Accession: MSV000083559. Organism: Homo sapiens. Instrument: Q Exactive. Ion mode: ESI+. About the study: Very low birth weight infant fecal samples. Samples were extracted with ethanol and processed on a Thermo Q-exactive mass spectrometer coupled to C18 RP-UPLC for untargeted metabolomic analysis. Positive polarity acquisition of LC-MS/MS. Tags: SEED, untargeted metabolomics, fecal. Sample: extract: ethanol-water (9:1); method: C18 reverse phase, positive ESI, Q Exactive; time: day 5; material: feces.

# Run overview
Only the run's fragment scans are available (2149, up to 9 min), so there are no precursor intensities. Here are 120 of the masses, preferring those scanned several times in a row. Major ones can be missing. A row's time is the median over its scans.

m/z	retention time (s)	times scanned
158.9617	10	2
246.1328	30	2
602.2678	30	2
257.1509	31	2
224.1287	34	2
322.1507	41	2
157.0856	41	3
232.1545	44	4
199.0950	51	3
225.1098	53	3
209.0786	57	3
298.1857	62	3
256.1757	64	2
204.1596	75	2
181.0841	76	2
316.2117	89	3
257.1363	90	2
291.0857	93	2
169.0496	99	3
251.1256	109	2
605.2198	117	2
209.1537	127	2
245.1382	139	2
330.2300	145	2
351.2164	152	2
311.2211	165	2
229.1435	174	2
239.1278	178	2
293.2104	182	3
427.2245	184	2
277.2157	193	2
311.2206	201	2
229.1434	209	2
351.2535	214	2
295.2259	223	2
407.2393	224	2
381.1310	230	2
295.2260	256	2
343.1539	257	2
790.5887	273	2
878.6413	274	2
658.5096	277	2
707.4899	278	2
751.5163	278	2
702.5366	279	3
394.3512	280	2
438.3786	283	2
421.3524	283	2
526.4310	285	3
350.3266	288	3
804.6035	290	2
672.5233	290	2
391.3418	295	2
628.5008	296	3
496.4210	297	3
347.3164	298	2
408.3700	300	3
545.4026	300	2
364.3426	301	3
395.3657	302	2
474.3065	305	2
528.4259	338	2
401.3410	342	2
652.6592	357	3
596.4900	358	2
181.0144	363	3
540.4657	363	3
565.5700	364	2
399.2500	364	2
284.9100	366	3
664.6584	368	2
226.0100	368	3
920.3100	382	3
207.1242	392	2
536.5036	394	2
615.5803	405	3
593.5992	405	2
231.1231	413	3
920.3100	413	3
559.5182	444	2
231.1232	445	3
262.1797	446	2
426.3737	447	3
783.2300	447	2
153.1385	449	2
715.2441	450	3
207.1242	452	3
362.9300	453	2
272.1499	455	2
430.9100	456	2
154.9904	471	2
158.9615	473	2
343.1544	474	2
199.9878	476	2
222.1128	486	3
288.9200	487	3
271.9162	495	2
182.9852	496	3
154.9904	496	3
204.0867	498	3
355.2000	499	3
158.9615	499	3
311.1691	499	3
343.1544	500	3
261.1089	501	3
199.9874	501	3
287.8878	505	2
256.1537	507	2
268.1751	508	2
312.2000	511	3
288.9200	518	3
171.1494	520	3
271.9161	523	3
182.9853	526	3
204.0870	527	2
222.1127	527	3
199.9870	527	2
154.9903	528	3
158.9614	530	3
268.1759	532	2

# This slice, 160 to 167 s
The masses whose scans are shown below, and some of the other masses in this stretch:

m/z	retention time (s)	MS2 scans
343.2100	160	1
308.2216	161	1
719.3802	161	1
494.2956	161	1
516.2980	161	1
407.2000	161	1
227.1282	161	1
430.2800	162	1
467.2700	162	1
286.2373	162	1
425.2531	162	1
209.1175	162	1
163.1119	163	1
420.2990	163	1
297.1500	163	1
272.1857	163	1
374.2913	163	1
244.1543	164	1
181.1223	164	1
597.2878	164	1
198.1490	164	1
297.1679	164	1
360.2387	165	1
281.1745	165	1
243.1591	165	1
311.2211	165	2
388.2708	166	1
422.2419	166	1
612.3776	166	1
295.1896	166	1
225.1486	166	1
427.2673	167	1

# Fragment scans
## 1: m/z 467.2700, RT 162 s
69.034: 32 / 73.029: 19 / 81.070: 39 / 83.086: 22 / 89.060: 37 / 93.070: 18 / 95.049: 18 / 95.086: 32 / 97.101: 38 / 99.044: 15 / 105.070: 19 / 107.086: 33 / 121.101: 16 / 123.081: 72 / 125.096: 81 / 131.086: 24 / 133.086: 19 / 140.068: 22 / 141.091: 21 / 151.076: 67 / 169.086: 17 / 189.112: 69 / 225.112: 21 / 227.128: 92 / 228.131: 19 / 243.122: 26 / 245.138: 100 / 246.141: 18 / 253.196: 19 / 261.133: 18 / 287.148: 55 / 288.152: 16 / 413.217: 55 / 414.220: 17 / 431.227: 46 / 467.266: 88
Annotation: Low-mass fragments fit 131.086 C10H11+, 121.101 C9H13+, 107.086 C8H11+, 105.070 C8H9+, 97.101 C7H13+, 95.086 C7H11+, 93.070 C7H9+, 89.060 C4H9O2+, 83.086 C6H11+, 81.070 C6H9+, 73.029 C3H5O2+.

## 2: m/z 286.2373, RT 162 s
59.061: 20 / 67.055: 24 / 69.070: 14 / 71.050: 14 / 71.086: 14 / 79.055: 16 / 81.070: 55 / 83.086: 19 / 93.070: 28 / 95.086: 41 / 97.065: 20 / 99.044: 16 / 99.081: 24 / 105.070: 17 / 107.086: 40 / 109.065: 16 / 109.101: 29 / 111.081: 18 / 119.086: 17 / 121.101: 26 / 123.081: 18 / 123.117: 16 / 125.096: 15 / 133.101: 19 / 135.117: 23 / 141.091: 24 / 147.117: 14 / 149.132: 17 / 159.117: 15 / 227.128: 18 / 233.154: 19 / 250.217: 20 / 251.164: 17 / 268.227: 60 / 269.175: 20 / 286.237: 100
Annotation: Tentative composition C16H32NO3+.
Fragment ions:
- m/z 67.055 C5H7+
- m/z 69.070 C5H9+
- m/z 71.050 C4H7O+
- m/z 71.086 C5H11+
- m/z 79.055 C6H7+
- m/z 81.070 C6H9+
- m/z 83.086 C6H11+
- m/z 93.070 C7H9+
- m/z 95.086 C7H11+
- m/z 97.065 C6H9O+
- m/z 99.044 C5H7O2+
- m/z 99.081 C6H11O+
- m/z 105.070 C8H9+
- m/z 107.086 C8H11+
- m/z 109.065 C7H9O+
- m/z 109.101 C8H13+
- m/z 111.081 C7H11O+
- m/z 119.086 C9H11+
- m/z 121.101 C9H13+
- m/z 123.081 C8H11O+
- m/z 123.117 C9H15+
- m/z 125.096 C8H13O+
- m/z 133.101 C10H13+
- m/z 135.117 C10H15+
- m/z 141.091 C8H13O2+
- m/z 147.117 C11H15+
- m/z 149.132 C11H17+
- m/z 250.217 C16H28NO+ (loss of 2 H2O)
- m/z 268.227 C16H30NO2+ (loss of H2O)
- m/z 286.237 precursor

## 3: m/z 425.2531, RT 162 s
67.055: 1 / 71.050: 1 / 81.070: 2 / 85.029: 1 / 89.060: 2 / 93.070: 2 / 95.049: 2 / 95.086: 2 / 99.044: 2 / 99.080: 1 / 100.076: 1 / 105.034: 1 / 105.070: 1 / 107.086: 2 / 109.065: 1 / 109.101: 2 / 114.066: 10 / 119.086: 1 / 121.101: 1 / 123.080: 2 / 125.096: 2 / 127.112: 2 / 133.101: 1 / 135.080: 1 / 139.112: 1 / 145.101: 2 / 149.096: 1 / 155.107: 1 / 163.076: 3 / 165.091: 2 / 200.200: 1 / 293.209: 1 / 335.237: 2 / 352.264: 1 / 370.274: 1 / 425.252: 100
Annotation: Low-mass fragments fit 145.101 C11H13+, 133.101 C10H13+, 121.101 C9H13+, 119.086 C9H11+, 109.101 C8H13+, 107.086 C8H11+, 105.070 C8H9+, 95.086 C7H11+, 93.070 C7H9+, 89.060 C4H9O2+, 85.029 C4H5O2+, 81.070 C6H9+, 67.055 C5H7+.

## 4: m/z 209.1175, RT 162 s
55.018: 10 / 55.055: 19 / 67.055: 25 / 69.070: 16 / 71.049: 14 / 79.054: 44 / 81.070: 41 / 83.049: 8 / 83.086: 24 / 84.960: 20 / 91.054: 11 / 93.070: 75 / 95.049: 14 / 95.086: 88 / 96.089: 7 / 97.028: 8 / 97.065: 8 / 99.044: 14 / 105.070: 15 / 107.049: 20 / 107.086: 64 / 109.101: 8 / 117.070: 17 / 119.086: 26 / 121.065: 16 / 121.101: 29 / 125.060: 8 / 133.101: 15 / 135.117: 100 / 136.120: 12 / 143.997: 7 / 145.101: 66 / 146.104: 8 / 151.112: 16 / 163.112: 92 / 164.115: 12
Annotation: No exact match. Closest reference: Dihydroactinidiolide, CC1(C)CCCC2(C)OC(=O)C=C12 ([M+H]+ 181.1223), shifted by +27.9949 (+CO). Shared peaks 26, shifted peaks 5. Likely C12H16O3, observed as [M+H]+. The formula is firmer than the structure.
Fragment ions:
- m/z 55.018 C3H3O+
- m/z 55.055 C4H7+
- m/z 67.055 C5H7+
- m/z 69.070 C5H9+
- m/z 71.049 C4H7O+
- m/z 79.054 C6H7+
- m/z 81.070 C6H9+
- m/z 83.049 C5H7O+
- m/z 91.054 C7H7+
- m/z 93.070 C7H9+
- m/z 95.049 C6H7O+
- m/z 95.086 C7H11+
- m/z 97.028 C5H5O2+
- m/z 97.065 C6H9O+
- m/z 105.070 C8H9+
- m/z 107.049 C7H7O+
- m/z 107.086 C8H11+
- m/z 109.101 C8H13+
- m/z 117.070 C9H9+ (loss of C3H8O3)
- m/z 119.086 C9H11+ (loss of C3H6O3)
- m/z 121.065 C8H9O+ (loss of C4H8O2)
- m/z 121.101 C9H13+ (loss of C3H4O3)
- m/z 125.060 C7H9O2+ (loss of C5H8O)
- m/z 135.117 C10H15+ (loss of C2H2O3)
- m/z 145.101 C11H13+ (loss of CH2O2 + H2O)
- m/z 163.112 C11H15O+ (loss of CH2O2)

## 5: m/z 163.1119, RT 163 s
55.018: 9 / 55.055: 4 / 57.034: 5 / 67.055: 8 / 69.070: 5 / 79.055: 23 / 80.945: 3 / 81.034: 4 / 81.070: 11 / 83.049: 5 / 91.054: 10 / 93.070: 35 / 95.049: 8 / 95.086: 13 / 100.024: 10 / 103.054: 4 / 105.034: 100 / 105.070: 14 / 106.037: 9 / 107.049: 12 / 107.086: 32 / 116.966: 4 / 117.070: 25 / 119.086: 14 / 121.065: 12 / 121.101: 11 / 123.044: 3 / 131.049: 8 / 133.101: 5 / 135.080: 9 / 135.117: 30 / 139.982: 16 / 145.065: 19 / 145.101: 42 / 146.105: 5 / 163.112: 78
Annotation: Composition C11H15O+; not identified further.
Fragment ions:
- m/z 55.018 C3H3O+
- m/z 57.034 C3H5O+
- m/z 67.055 C5H7+ (loss of C6H8O)
- m/z 69.070 C5H9+ (loss of C6H6O)
- m/z 79.055 C6H7+ (loss of C5H8O)
- m/z 81.070 C6H9+ (loss of C5H6O)
- m/z 83.049 C5H7O+ (loss of C6H8)
- m/z 91.054 C7H7+ (loss of C4H8O)
- m/z 93.070 C7H9+ (loss of C4H6O)
- m/z 95.049 C6H7O+ (loss of C5H8)
- m/z 95.086 C7H11+ (loss of C4H4O)
- m/z 103.054 C8H7+ (loss of C3H8O)
- m/z 105.034 C7H5O+ (loss of C4H10)
- m/z 105.070 C8H9+ (loss of C3H6O)
- m/z 107.049 C7H7O+ (loss of C4H8)
- m/z 107.086 C8H11+ (loss of C3H4O)
- m/z 117.070 C9H9+ (loss of C2H6O)
- m/z 119.086 C9H11+ (loss of C2H4O)
- m/z 121.065 C8H9O+ (loss of C3H6)
- m/z 121.101 C9H13+ (loss of C2H2O)
- m/z 133.101 C10H13+ (loss of CH2O)
- m/z 135.080 C9H11O+ (loss of C2H4)
- m/z 135.117 C10H15+ (loss of CO)
- m/z 145.101 C11H13+ (loss of H2O)
- m/z 163.112 precursor

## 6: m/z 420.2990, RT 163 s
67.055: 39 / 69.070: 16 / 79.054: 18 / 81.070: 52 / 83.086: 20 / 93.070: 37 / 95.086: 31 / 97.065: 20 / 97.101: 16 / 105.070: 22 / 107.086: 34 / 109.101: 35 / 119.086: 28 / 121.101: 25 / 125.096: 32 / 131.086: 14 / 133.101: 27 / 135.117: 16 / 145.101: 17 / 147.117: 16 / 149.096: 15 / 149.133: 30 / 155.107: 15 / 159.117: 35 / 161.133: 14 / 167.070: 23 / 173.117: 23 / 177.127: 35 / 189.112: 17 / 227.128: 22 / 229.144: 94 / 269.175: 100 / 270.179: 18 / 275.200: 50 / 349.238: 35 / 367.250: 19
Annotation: Likely formula C21H38O7 ([M+NH4]+, ion C21H42NO7+). This scan alone may not settle the call.
Fragment ions:
- m/z 67.055 C5H7+
- m/z 69.070 C5H9+
- m/z 79.054 C6H7+
- m/z 81.070 C6H9+
- m/z 83.086 C6H11+
- m/z 93.070 C7H9+
- m/z 95.086 C7H11+
- m/z 97.065 C6H9O+
- m/z 97.101 C7H13+
- m/z 105.070 C8H9+
- m/z 107.086 C8H11+
- m/z 109.101 C8H13+
- m/z 119.086 C9H11+
- m/z 121.101 C9H13+
- m/z 125.096 C8H13O+
- m/z 131.086 C10H11+
- m/z 133.101 C10H13+
- m/z 135.117 C10H15+
- m/z 145.101 C11H13+
- m/z 147.117 C11H15+
- m/z 149.096 C10H13O+
- m/z 149.133 C11H17+
- m/z 155.107 C9H15O2+
- m/z 159.117 C12H15+
- m/z 161.133 C12H17+
- m/z 167.070 C9H11O3+
- m/z 173.117 C9H17O3+
- m/z 177.127 C12H17O+
- m/z 189.112 C9H17O4+
- m/z 227.128 C12H19O4+
- m/z 229.144 C12H21O4+
- m/z 275.200 C18H27O2+
- m/z 349.238 C21H33O4+
- m/z 367.250 C21H35O5+ (loss of 2 H2O + NH3)

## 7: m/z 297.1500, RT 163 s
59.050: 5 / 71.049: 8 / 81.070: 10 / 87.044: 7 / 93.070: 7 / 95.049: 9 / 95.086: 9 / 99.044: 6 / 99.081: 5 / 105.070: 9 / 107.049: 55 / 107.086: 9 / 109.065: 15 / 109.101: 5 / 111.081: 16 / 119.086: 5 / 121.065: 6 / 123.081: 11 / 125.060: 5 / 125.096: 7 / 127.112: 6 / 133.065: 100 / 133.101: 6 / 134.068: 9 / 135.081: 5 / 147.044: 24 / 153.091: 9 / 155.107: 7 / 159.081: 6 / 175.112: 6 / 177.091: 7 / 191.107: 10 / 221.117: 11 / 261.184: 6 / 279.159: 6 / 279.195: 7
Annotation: Likely formula C19H20O3 ([M+H]+, ion C19H21O3+).
Fragment ions:
- m/z 59.050 C3H7O+
- m/z 71.049 C4H7O+
- m/z 81.070 C6H9+
- m/z 87.044 C4H7O2+
- m/z 93.070 C7H9+
- m/z 95.049 C6H7O+
- m/z 95.086 C7H11+
- m/z 99.044 C5H7O2+
- m/z 99.081 C6H11O+
- m/z 105.070 C8H9+
- m/z 107.049 C7H7O+
- m/z 107.086 C8H11+
- m/z 109.065 C7H9O+
- m/z 109.101 C8H13+
- m/z 111.081 C7H11O+
- m/z 119.086 C9H11+
- m/z 121.065 C8H9O+
- m/z 123.081 C8H11O+
- m/z 125.060 C7H9O2+
- m/z 125.096 C8H13O+
- m/z 127.112 C8H15O+
- m/z 133.065 C9H9O+
- m/z 133.101 C10H13+
- m/z 135.081 C9H11O+
- m/z 147.044 C9H7O2+
- m/z 153.091 C9H13O2+
- m/z 155.107 C9H15O2+
- m/z 159.081 C11H11O+
- m/z 175.112 C12H15O+
- m/z 177.091 C11H13O2+
- m/z 191.107 C12H15O2+
- m/z 221.117 C13H17O3+ (loss of C6H4)

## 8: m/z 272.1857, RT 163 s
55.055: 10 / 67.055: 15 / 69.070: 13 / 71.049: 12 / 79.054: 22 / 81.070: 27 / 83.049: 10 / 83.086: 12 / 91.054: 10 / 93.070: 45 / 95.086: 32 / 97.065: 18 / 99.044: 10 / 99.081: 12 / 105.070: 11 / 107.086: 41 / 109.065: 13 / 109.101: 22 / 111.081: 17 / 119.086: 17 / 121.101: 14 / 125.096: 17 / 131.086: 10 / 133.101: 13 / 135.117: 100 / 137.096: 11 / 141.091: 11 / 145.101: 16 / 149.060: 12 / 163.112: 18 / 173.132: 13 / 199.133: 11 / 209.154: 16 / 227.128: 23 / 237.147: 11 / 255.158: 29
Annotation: Composition C14H26NO4+; not identified further.
Fragment ions:
- m/z 55.055 C4H7+
- m/z 67.055 C5H7+
- m/z 69.070 C5H9+
- m/z 71.049 C4H7O+
- m/z 79.054 C6H7+
- m/z 81.070 C6H9+
- m/z 83.049 C5H7O+
- m/z 83.086 C6H11+
- m/z 91.054 C7H7+
- m/z 93.070 C7H9+
- m/z 95.086 C7H11+
- m/z 97.065 C6H9O+
- m/z 99.044 C5H7O2+
- m/z 99.081 C6H11O+
- m/z 105.070 C8H9+
- m/z 107.086 C8H11+
- m/z 109.065 C7H9O+
- m/z 109.101 C8H13+
- m/z 111.081 C7H11O+
- m/z 119.086 C9H11+
- m/z 121.101 C9H13+
- m/z 125.096 C8H13O+
- m/z 131.086 C10H11+
- m/z 133.101 C10H13+
- m/z 135.117 C10H15+
- m/z 137.096 C9H13O+
- m/z 141.091 C8H13O2+
- m/z 145.101 C11H13+
- m/z 149.060 C9H9O2+
- m/z 163.112 C11H15O+
- m/z 173.132 C13H17+
- m/z 199.133 C11H19O3+ (loss of C3H7NO)
- m/z 209.154 C13H21O2+ (loss of CH5NO2)
- m/z 227.128 C12H19O4+ (loss of C2H7N)
- m/z 237.147 C14H21O3+ (loss of H2O + NH3)
- m/z 255.158 C14H23O4+ (loss of NH3)

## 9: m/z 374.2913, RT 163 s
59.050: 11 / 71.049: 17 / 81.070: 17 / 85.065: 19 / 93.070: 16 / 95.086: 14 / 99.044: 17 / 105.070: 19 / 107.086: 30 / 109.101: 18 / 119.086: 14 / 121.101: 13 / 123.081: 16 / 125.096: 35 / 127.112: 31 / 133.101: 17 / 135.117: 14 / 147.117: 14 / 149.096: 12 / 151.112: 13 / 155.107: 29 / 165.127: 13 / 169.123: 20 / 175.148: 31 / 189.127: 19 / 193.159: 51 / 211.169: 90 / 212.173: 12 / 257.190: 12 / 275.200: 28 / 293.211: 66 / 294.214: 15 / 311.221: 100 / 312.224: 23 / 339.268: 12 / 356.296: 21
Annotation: Likely formula C20H36O5 ([M+NH4]+, ion C20H40NO5+). This scan alone may not settle the call.
Fragment ions:
- m/z 59.050 C3H7O+
- m/z 71.049 C4H7O+
- m/z 81.070 C6H9+
- m/z 85.065 C5H9O+
- m/z 93.070 C7H9+
- m/z 95.086 C7H11+
- m/z 99.044 C5H7O2+
- m/z 105.070 C8H9+
- m/z 107.086 C8H11+
- m/z 109.101 C8H13+
- m/z 119.086 C9H11+
- m/z 121.101 C9H13+
- m/z 123.081 C8H11O+
- m/z 125.096 C8H13O+
- m/z 127.112 C8H15O+
- m/z 133.101 C10H13+
- m/z 135.117 C10H15+
- m/z 147.117 C11H15+
- m/z 149.096 C10H13O+
- m/z 151.112 C10H15O+
- m/z 155.107 C9H15O2+
- m/z 165.127 C11H17O+
- m/z 169.123 C10H17O2+
- m/z 175.148 C13H19+
- m/z 189.127 C13H17O+
- m/z 193.159 C13H21O+
- m/z 211.169 C13H23O2+
- m/z 257.190 C18H25O+
- m/z 275.200 C18H27O2+
- m/z 293.211 C18H29O3+
- m/z 311.221 C18H31O4+

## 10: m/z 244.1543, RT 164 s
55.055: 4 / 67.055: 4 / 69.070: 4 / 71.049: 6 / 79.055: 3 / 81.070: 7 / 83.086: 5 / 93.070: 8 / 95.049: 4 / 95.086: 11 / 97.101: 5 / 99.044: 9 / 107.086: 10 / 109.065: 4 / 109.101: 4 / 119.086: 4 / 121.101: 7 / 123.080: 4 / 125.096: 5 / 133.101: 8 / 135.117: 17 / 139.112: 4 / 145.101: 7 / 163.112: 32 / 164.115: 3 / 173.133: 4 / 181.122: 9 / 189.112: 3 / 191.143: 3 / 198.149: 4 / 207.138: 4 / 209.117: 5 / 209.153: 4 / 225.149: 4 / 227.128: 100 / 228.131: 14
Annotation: Composition C12H22NO4+; not identified further.
Fragment ions:
- m/z 55.055 C4H7+
- m/z 71.049 C4H7O+
- m/z 81.070 C6H9+
- m/z 83.086 C6H11+
- m/z 93.070 C7H9+
- m/z 95.086 C7H11+
- m/z 97.101 C7H13+
- m/z 99.044 C5H7O2+
- m/z 107.086 C8H11+
- m/z 109.101 C8H13+
- m/z 119.086 C9H11+
- m/z 121.101 C9H13+
- m/z 125.096 C8H13O+
- m/z 133.101 C10H13+
- m/z 135.117 C10H15+
- m/z 139.112 C9H15O+
- m/z 145.101 C11H13+
- m/z 163.112 C11H15O+
- m/z 181.122 C11H17O2+ (loss of CH5NO2)
- m/z 198.149 C11H20NO2+ (loss of CH2O2)
- m/z 209.117 C12H17O3+ (loss of H2O + NH3)
- m/z 227.128 C12H19O4+ (loss of NH3)

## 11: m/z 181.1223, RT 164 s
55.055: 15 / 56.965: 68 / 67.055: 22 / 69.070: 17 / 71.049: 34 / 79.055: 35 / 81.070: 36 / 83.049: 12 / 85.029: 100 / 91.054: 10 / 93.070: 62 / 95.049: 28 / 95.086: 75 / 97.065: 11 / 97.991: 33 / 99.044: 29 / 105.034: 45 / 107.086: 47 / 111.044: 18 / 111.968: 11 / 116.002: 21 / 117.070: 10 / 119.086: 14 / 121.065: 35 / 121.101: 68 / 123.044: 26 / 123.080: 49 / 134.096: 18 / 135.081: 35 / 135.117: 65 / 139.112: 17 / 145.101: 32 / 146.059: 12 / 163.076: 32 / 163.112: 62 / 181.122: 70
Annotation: Composition C11H17O2+; not identified further.
Fragment ions:
- m/z 55.055 C4H7+
- m/z 67.055 C5H7+
- m/z 69.070 C5H9+
- m/z 71.049 C4H7O+
- m/z 79.055 C6H7+
- m/z 81.070 C6H9+
- m/z 83.049 C5H7O+ (loss of C6H10O)
- m/z 85.029 C4H5O2+ (loss of C7H12)
- m/z 91.054 C7H7+ (loss of C4H10O2)
- m/z 93.070 C7H9+ (loss of C4H8O2)
- m/z 95.049 C6H7O+ (loss of C5H10O)
- m/z 95.086 C7H11+ (loss of C4H6O2)
- m/z 97.065 C6H9O+ (loss of C5H8O)
- m/z 99.044 C5H7O2+ (loss of C6H10)
- m/z 107.086 C8H11+ (loss of C3H6O2)
- m/z 111.044 C6H7O2+ (loss of C5H10)
- m/z 117.070 C9H9+
- m/z 119.086 C9H11+ (loss of C2H6O2)
- m/z 121.065 C8H9O+ (loss of C3H8O)
- m/z 121.101 C9H13+ (loss of C2H4O2)
- m/z 123.044 C7H7O2+ (loss of C4H10)
- m/z 123.080 C8H11O+ (loss of C3H6O)
- m/z 135.081 C9H11O+ (loss of C2H6O)
- m/z 135.117 C10H15+ (loss of CH2O2)
- m/z 139.112 C9H15O+ (loss of C2H2O)
- m/z 145.101 C11H13+ (loss of 2 H2O)
- m/z 163.112 C11H15O+ (loss of H2O)
- m/z 181.122 precursor

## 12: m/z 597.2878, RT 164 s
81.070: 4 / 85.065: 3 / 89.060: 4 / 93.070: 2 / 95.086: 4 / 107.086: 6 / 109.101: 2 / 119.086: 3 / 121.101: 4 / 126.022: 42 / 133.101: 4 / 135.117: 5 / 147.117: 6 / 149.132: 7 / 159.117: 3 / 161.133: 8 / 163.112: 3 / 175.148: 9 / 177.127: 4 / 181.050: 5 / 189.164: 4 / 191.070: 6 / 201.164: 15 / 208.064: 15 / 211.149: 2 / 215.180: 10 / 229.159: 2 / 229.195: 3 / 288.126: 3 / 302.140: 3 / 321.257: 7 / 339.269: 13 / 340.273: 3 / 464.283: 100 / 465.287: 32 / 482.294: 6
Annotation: [M+NH4]+ of C26H45NO9S2: Taurochenodeoxycholic acid 3-sulfate, CC(CCC(=O)NCCS(=O)(=O)O)C1CCC2C3C(O)CC4CC(OS(=O)(=O)O)CCC4(C)C3CCC12C, or an isomer much like it. Class: Steroids and steroid derivatives.
Fragment ions:
- m/z 81.070 C6H9+
- m/z 89.060 C4H9O2+
- m/z 107.086 C8H11+
- m/z 121.101 C9H13+
- m/z 126.022 C2H8NO3S+
- m/z 133.101 C10H13+
- m/z 135.117 C10H15+
- m/z 147.117 C11H15+
- m/z 149.132 C11H17+
- m/z 161.133 C12H17+
- m/z 175.148 C13H19+
- m/z 177.127 C12H17O+
- m/z 181.050 C9H9O4+
- m/z 189.164 C14H21+
- m/z 191.070 C11H11O3+
- m/z 201.164 C15H21+
- m/z 208.064 C7H14NO4S+
- m/z 215.180 C16H23+
- m/z 339.269 C24H35O+
- m/z 482.294 C23H48NO5S2+
Ranked candidates for C26H45NO9S2 [M+NH4]+:
- 0.38 Taurochenodeoxycholic acid 3-sulfate, CC(CCC(=O)NCCS(=O)(=O)O)C1CCC2C3C(O)CC4CC(OS(=O)(=O)O)CCC4(C)C3CCC12C
- 0.12 Taurochenodeoxycholic acid 7-sulfate, CC(CCC(=O)NCCS(=O)(=O)O)C1CCC2C3C(OS(=O)(=O)O)CC4CC(O)CCC4(C)C3CCC12C
- 0.09 taurodeoxycholic acid 3-sulfate, CC(CCC(=O)NCCS(=O)(=O)O)C1CCC2C3CCC4CC(OS(=O)(=O)O)CCC4(C)C3CC(O)C12C
- 0.41 something else

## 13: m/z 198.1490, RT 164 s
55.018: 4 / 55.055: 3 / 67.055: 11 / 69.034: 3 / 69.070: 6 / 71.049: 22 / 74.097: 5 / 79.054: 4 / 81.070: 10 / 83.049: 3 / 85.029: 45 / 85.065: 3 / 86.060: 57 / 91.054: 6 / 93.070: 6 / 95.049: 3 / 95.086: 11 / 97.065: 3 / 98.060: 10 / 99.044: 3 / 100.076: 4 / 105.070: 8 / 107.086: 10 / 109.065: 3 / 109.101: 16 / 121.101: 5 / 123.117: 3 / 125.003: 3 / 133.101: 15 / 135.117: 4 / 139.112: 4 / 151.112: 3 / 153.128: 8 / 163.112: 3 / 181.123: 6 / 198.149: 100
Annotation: Tentative composition C11H20NO2+.
Fragment ions:
- m/z 55.018 C3H3O+
- m/z 55.055 C4H7+
- m/z 67.055 C5H7+
- m/z 69.034 C4H5O+
- m/z 69.070 C5H9+
- m/z 71.049 C4H7O+
- m/z 74.097 C4H12N+
- m/z 79.054 C6H7+
- m/z 81.070 C6H9+
- m/z 83.049 C5H7O+
- m/z 85.029 C4H5O2+
- m/z 85.065 C5H9O+
- m/z 86.060 C4H8NO+
- m/z 91.054 C7H7+
- m/z 93.070 C7H9+
- m/z 95.049 C6H7O+
- m/z 95.086 C7H11+
- m/z 97.065 C6H9O+
- m/z 98.060 C5H8NO+
- m/z 99.044 C5H7O2+ (loss of C6H13N)
- m/z 100.076 C5H10NO+ (loss of C6H10O)
- m/z 105.070 C8H9+
- m/z 107.086 C8H11+ (loss of C3H9NO2)
- m/z 109.065 C7H9O+ (loss of C4H11NO)
- m/z 109.101 C8H13+ (loss of C3H7NO2)
- m/z 121.101 C9H13+ (loss of C2H7NO2)
- m/z 123.117 C9H15+ (loss of C2H5NO2)
- m/z 133.101 C10H13+
- m/z 135.117 C10H15+ (loss of CH5NO2)
- m/z 139.112 C9H15O+ (loss of C2H5NO)
- m/z 151.112 C10H15O+ (loss of CH5NO)
- m/z 153.128 C10H17O+ (loss of CH3NO)
- m/z 163.112 C11H15O+ (loss of H2O + NH3)
- m/z 181.123 C11H17O2+ (loss of NH3)
- m/z 198.149 precursor

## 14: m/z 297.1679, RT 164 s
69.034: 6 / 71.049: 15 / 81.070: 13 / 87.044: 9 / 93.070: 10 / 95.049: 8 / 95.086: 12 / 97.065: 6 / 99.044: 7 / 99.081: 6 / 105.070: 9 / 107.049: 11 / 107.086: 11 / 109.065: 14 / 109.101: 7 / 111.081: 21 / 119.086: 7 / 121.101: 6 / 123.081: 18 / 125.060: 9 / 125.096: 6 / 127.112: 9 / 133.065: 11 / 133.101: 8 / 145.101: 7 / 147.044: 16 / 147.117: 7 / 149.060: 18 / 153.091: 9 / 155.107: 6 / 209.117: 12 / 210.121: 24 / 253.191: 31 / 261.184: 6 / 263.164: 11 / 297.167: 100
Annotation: Low-mass fragments fit 147.117 C11H15+, 145.101 C11H13+, 133.101 C10H13+, 121.101 C9H13+, 119.086 C9H11+, 109.101 C8H13+, 107.086 C8H11+, 105.070 C8H9+, 95.086 C7H11+, 93.070 C7H9+, 87.044 C4H7O2+, 81.070 C6H9+.

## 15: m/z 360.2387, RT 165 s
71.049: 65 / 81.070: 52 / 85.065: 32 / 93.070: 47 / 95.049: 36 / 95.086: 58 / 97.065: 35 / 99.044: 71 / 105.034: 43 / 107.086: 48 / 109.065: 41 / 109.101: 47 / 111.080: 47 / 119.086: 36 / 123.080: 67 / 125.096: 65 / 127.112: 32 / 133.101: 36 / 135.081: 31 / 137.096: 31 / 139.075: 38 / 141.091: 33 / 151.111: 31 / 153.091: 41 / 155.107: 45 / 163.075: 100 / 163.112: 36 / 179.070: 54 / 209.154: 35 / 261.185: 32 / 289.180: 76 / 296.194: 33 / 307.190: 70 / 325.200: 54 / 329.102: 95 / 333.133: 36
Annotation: Likely formula C18H30O6 ([M+NH4]+, ion C18H34NO6+).
Fragment ions:
- m/z 71.049 C4H7O+
- m/z 81.070 C6H9+
- m/z 85.065 C5H9O+
- m/z 93.070 C7H9+
- m/z 95.049 C6H7O+
- m/z 95.086 C7H11+
- m/z 97.065 C6H9O+
- m/z 99.044 C5H7O2+
- m/z 105.034 C7H5O+
- m/z 107.086 C8H11+
- m/z 109.065 C7H9O+
- m/z 109.101 C8H13+
- m/z 111.080 C7H11O+
- m/z 119.086 C9H11+
- m/z 123.080 C8H11O+
- m/z 125.096 C8H13O+
- m/z 127.112 C8H15O+
- m/z 133.101 C10H13+
- m/z 135.081 C9H11O+
- m/z 137.096 C9H13O+
- m/z 139.075 C8H11O2+
- m/z 141.091 C8H13O2+
- m/z 151.111 C10H15O+
- m/z 153.091 C9H13O2+
- m/z 155.107 C9H15O2+
- m/z 163.075 C10H11O2+
- m/z 163.112 C11H15O+
- m/z 179.070 C10H11O3+
- m/z 209.154 C13H21O2+
- m/z 261.185 C17H25O2+
- m/z 289.180 C18H25O3+
- m/z 307.190 C18H27O4+ (loss of 2 H2O + NH3)
- m/z 325.200 C18H29O5+ (loss of H2O + NH3)

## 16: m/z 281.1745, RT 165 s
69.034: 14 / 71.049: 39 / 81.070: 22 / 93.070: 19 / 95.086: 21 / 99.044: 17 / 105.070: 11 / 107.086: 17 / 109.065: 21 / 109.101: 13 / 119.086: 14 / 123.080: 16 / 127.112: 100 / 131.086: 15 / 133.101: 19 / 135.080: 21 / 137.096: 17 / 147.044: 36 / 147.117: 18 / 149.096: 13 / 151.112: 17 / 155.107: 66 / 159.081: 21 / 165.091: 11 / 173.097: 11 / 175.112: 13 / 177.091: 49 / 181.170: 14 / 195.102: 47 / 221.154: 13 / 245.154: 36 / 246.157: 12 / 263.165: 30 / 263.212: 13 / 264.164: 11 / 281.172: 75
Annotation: Likely formula C16H24O4 ([M+H]+, ion C16H25O4+). This scan alone may not settle the call.
Fragment ions:
- m/z 69.034 C4H5O+
- m/z 71.049 C4H7O+
- m/z 81.070 C6H9+
- m/z 93.070 C7H9+
- m/z 95.086 C7H11+
- m/z 99.044 C5H7O2+
- m/z 105.070 C8H9+
- m/z 107.086 C8H11+
- m/z 109.065 C7H9O+
- m/z 109.101 C8H13+
- m/z 119.086 C9H11+
- m/z 123.080 C8H11O+
- m/z 127.112 C8H15O+
- m/z 131.086 C10H11+
- m/z 133.101 C10H13+
- m/z 135.080 C9H11O+
- m/z 137.096 C9H13O+
- m/z 147.044 C9H7O2+
- m/z 147.117 C11H15+
- m/z 149.096 C10H13O+
- m/z 151.112 C10H15O+
- m/z 155.107 C9H15O2+
- m/z 165.091 C10H13O2+
- m/z 175.112 C12H15O+
- m/z 177.091 C11H13O2+
- m/z 195.102 C11H15O3+ (loss of C5H10O)
- m/z 221.154 C14H21O2+ (loss of C2H4O2)
- m/z 245.154 C16H21O2+ (loss of 2 H2O)
- m/z 263.165 C16H23O3+ (loss of H2O)
- m/z 281.172 precursor

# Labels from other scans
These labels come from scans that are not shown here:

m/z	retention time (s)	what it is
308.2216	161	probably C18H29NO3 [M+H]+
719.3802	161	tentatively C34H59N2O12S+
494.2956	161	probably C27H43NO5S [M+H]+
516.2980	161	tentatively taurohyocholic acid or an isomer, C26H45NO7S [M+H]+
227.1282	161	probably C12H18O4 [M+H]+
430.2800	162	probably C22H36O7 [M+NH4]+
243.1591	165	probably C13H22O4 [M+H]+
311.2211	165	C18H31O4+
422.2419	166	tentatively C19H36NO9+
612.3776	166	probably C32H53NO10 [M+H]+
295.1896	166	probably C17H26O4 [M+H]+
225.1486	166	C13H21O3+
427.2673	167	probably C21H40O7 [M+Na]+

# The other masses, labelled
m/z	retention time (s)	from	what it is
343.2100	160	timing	probably [M+H]+ of the molecule that gives 360.2387 (C18H30O6)
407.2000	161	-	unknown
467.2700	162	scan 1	unknown
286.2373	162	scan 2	tentatively C16H32NO3+
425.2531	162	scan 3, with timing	probably [M+Na]+ of the molecule that gives 420.2990 (C21H38O7)
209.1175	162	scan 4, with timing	probably [M+H-H2O]+ of the molecule that gives 227.1282 (C12H18O4)
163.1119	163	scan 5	C11H15O+
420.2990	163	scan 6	probably C21H38O7 [M+NH4]+
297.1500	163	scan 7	probably C19H20O3 [M+H]+
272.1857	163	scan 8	C14H26NO4+
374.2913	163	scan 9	probably C20H36O5 [M+NH4]+
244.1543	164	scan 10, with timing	probably [M+NH4]+ of the molecule that gives 227.1282 (C12H18O4)
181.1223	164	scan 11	C11H17O2+
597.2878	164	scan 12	Taurochenodeoxycholic acid 3-sulfate or an isomer, C26H45NO9S2 [M+NH4]+
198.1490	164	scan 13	tentatively C11H20NO2+
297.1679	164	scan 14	unknown
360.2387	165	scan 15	probably C18H30O6 [M+NH4]+
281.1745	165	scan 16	probably C16H24O4 [M+H]+
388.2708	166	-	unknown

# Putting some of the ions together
- At 161 s, 3 masses probably come from one molecule, C12H18O4: 227.1282 [M+H]+, 244.1543 [M+NH4]+ and 209.1175 [M+H-H2O]+.
- At 163 s, 2 masses probably come from one molecule, C21H38O7: 420.2990 [M+NH4]+ and 425.2531 [M+Na]+.
- At 165 s, 2 masses probably come from one molecule, C18H30O6: 360.2387 [M+NH4]+ and 343.2100 [M+H]+.